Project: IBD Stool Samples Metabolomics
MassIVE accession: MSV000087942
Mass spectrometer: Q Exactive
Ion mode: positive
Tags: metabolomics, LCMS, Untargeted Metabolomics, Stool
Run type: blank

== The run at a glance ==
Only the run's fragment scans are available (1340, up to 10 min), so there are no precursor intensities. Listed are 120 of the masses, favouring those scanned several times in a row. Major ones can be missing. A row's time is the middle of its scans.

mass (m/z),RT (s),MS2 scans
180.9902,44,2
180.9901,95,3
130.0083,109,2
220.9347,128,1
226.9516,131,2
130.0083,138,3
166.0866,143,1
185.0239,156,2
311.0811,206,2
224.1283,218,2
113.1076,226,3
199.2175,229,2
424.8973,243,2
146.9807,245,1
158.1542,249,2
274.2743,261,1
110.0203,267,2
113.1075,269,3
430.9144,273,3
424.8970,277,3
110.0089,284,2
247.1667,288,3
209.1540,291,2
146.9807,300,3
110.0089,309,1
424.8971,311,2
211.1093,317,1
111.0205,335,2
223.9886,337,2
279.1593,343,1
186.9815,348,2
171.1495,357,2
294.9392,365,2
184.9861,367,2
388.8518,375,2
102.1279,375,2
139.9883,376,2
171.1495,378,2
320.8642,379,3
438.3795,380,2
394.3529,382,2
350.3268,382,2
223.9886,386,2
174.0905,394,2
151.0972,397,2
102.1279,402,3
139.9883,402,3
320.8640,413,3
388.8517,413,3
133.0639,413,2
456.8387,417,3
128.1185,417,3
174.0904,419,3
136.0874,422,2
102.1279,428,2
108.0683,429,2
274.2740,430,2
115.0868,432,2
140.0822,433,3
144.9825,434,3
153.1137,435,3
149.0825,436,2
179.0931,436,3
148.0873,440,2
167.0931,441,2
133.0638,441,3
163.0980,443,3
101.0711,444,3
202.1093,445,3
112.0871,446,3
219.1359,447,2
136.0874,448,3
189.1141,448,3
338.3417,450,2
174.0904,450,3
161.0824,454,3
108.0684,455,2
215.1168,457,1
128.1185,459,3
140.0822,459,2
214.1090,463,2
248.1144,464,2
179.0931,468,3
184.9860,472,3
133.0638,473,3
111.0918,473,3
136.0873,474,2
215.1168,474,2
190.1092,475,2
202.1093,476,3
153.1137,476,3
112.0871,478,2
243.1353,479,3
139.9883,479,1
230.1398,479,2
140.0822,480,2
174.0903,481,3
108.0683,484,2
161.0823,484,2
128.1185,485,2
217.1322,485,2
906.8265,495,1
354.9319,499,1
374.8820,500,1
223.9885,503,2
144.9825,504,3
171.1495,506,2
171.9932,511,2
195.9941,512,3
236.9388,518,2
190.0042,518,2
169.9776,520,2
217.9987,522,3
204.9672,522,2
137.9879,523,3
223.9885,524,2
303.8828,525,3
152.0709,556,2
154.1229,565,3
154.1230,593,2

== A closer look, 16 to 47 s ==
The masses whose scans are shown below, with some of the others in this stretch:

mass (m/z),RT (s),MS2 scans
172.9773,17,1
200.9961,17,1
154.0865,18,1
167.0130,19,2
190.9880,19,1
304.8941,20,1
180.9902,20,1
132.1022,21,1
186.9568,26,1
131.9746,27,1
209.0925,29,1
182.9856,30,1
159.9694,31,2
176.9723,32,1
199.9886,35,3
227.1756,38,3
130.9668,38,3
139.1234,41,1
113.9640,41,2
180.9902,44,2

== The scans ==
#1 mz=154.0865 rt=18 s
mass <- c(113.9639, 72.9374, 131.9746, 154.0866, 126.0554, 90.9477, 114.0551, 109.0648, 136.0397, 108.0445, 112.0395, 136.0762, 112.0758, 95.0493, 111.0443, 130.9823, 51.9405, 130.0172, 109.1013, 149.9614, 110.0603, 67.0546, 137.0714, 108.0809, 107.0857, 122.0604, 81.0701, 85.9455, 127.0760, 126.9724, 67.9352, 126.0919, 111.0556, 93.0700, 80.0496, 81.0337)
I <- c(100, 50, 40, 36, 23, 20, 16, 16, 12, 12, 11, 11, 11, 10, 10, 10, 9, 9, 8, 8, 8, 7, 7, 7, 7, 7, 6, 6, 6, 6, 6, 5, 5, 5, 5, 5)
Tentative composition C8H12NO2+. This scan alone may not settle the call.

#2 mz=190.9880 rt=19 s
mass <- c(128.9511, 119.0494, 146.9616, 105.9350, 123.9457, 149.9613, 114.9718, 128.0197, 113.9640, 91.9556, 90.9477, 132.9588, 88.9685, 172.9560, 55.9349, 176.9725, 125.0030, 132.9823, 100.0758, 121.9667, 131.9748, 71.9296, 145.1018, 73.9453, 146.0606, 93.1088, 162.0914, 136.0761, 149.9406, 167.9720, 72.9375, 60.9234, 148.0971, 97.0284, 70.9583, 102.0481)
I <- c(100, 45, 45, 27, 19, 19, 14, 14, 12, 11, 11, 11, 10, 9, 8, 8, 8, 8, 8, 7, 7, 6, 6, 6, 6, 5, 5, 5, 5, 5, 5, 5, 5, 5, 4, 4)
Reads as inorganic or metal-containing ion.

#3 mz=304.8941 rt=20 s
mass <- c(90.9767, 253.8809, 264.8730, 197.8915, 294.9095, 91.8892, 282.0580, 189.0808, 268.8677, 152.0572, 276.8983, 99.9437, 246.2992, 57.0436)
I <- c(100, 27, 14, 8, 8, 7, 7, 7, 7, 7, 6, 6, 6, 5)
Reads as inorganic or metal-containing ion.

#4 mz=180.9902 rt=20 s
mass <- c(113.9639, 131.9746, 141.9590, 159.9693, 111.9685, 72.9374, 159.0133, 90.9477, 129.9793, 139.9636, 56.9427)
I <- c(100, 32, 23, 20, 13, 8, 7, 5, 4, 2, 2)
Reads as inorganic or metal-containing ion.

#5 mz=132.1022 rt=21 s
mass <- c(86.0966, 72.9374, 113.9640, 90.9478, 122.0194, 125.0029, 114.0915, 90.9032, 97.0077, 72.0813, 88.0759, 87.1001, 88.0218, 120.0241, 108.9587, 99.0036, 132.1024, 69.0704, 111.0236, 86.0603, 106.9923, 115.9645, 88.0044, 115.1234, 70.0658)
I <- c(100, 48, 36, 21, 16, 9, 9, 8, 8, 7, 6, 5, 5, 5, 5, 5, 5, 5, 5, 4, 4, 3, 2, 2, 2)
C6H14NO2+; most likely C6H13NO2 as [M+H]+. No structure assigned. Some main peaks are unassigned, so the spectrum may be mixed.

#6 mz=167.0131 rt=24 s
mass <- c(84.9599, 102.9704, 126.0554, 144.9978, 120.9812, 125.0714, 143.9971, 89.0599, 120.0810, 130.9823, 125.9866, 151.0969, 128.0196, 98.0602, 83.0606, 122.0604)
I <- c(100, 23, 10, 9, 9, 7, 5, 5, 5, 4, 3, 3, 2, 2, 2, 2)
Probably not a sample metabolite as such: calcium adduct ion, CaC5H7N2O2+.

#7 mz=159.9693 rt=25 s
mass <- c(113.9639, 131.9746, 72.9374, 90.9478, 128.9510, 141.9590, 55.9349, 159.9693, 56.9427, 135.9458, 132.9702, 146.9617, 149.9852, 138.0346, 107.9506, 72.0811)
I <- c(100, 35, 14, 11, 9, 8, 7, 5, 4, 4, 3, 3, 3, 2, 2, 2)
Reads as inorganic or metal-containing ion.

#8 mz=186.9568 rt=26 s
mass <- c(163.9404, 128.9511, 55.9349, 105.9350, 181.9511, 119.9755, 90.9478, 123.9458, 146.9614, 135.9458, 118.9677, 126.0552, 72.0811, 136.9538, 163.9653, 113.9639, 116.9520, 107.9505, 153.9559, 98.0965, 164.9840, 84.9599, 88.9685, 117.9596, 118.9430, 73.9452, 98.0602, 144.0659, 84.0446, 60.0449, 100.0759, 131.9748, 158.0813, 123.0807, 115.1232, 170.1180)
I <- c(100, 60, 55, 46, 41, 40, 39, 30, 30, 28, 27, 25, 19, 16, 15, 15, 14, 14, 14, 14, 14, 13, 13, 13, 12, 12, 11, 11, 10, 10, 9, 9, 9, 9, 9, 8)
Reads as inorganic or metal-containing ion.

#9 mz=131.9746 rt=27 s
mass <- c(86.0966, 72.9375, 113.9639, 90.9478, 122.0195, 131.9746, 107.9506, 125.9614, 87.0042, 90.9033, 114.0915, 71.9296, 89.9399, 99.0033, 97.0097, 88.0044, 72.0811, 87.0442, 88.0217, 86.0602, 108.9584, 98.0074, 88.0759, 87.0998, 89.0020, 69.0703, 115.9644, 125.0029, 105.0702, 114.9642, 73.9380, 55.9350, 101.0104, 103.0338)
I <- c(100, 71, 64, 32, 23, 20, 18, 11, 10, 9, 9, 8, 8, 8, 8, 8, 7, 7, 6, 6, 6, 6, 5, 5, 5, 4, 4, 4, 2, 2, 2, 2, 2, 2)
Probably not a sample metabolite as such: iron adduct ion, FeC2H6NO2+.

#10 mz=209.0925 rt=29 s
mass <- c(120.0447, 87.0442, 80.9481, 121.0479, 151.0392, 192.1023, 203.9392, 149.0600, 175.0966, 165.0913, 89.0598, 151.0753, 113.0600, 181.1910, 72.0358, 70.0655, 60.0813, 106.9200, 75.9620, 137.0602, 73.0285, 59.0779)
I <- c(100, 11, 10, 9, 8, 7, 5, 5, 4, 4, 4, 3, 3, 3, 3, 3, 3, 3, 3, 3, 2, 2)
Tentative composition C10H13N2O3+.
Annotated peaks:
151.0392 C8H7O3+ loss of C2H6N2
149.0600 C9H9O2+ loss of CH4N2O
120.0447 C7H6NO+ loss of C3H7NO2
87.0442 C4H7O2+
Candidates for C10H12N2O3 [M+H]+, with the chance of each:
8% 4-Aminobenzoyl-(beta)-alanine, Nc1ccc(C(=O)NCCC(=O)O)cc1
4% 2-[(4-aminobenzoyl)amino]propanoic acid, CC(NC(=O)c1ccc(N)cc1)C(=O)O
88% something else

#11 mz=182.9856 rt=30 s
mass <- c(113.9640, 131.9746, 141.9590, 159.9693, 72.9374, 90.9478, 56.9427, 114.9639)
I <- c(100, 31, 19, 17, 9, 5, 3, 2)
Reads as inorganic or metal-containing ion.

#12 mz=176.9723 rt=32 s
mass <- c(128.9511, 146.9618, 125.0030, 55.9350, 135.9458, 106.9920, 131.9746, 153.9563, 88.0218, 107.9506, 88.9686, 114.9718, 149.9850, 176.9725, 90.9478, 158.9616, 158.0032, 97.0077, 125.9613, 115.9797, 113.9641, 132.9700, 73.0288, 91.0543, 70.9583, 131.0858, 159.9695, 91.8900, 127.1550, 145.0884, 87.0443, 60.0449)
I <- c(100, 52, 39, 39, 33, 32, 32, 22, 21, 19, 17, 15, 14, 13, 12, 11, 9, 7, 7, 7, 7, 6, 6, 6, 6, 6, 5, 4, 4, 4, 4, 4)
Reads as inorganic or metal-containing ion.

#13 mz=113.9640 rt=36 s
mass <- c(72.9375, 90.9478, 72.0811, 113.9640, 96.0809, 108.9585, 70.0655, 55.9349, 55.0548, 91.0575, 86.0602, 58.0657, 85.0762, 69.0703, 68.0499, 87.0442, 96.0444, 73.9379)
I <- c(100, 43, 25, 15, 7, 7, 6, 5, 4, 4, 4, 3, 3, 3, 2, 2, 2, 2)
Probably not a sample metabolite as such: iron adduct ion, FeC2H4NO+. This scan alone may not settle the call.

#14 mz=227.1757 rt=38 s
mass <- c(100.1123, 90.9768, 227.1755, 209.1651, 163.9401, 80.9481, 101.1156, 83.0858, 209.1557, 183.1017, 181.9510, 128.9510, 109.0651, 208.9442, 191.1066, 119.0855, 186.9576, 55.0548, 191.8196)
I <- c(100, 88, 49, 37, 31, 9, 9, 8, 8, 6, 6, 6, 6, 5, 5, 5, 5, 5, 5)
Tentative composition C12H23N2O2+.
Annotated peaks:
227.1755 precursor
209.1651 C12H21N2O+ loss of H2O
119.0855 C9H11+
109.0651 C7H9O+
100.1123 C6H14N+
83.0858 C6H11+
55.0548 C4H7+
Candidates for C12H22N2O2 [M+H]+, with the chance of each:
24% 1,8-diazacyclotetradecane-2,7-dione, O=C1CCCCC(=O)NCCCCCCN1
76% something else

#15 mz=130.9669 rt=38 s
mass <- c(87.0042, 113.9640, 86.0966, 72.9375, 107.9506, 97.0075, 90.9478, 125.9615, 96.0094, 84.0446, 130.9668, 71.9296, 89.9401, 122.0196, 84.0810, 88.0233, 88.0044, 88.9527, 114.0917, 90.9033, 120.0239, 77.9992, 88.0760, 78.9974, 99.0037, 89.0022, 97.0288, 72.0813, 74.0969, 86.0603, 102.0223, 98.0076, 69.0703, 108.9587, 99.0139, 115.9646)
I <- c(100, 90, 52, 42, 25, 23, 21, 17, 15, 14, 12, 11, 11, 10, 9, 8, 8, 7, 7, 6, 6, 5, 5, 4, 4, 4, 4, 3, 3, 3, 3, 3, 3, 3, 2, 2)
Probably not a sample metabolite as such: iron adduct ion, FeC2H5NO2+.

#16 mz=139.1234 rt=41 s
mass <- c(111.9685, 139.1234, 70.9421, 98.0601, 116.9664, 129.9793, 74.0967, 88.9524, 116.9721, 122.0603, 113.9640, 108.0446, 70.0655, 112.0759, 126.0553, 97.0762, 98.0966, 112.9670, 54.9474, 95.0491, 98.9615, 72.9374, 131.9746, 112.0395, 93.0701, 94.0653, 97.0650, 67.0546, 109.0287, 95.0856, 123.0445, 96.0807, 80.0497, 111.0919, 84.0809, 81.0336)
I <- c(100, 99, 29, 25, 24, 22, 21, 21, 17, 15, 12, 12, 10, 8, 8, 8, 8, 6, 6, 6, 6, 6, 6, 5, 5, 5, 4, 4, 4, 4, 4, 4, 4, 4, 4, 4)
Tentative composition C8H15N2+. The call may need more than this one scan. Some main peaks are unassigned, so the spectrum may be mixed.

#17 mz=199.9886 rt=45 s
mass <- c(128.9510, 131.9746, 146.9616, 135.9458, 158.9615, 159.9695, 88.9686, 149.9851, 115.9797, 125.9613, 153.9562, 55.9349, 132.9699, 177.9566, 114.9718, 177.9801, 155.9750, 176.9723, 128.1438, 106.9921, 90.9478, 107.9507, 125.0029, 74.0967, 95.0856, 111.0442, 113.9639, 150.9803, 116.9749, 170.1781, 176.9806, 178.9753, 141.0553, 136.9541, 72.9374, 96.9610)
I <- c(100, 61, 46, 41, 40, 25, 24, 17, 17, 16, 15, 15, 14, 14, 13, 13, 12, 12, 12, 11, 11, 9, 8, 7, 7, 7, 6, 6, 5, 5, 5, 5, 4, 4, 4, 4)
Reads as inorganic or metal-containing ion.

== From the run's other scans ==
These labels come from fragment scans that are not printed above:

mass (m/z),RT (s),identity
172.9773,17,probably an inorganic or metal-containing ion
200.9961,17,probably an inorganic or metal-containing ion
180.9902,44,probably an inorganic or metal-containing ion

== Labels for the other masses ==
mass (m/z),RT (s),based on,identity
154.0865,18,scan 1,tentatively C8H12NO2+
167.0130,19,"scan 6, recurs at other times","probably a calcium adduct ion (perhaps background, or a peak's tail)"
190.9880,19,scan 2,probably an inorganic or metal-containing ion
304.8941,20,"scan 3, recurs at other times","probably an inorganic or metal-containing ion (perhaps background, or a peak's tail)"
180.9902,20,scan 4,probably an inorganic or metal-containing ion
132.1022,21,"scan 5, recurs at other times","probably C6H13NO2 [M+H]+ (the spectrum may be mixed) (perhaps background, or a peak's tail)"
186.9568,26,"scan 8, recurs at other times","probably an inorganic or metal-containing ion (perhaps background, or a peak's tail)"
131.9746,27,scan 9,probably an iron adduct ion
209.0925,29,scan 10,tentatively C10H13N2O3+
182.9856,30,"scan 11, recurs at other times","probably an inorganic or metal-containing ion (perhaps background, or a peak's tail)"
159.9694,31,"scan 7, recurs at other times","probably an inorganic or metal-containing ion (perhaps background, or a peak's tail)"
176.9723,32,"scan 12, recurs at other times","probably an inorganic or metal-containing ion (perhaps background, or a peak's tail)"
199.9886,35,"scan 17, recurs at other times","probably an inorganic or metal-containing ion (perhaps background, or a peak's tail)"
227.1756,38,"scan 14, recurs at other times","tentatively C12H23N2O2+ (perhaps background, or a peak's tail)"
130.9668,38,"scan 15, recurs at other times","probably an iron adduct ion (perhaps background, or a peak's tail)"
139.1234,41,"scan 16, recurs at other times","tentatively C8H15N2+ (the spectrum may be mixed) (perhaps background, or a peak's tail)"
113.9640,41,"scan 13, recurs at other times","probably an iron adduct ion (perhaps background, or a peak's tail)"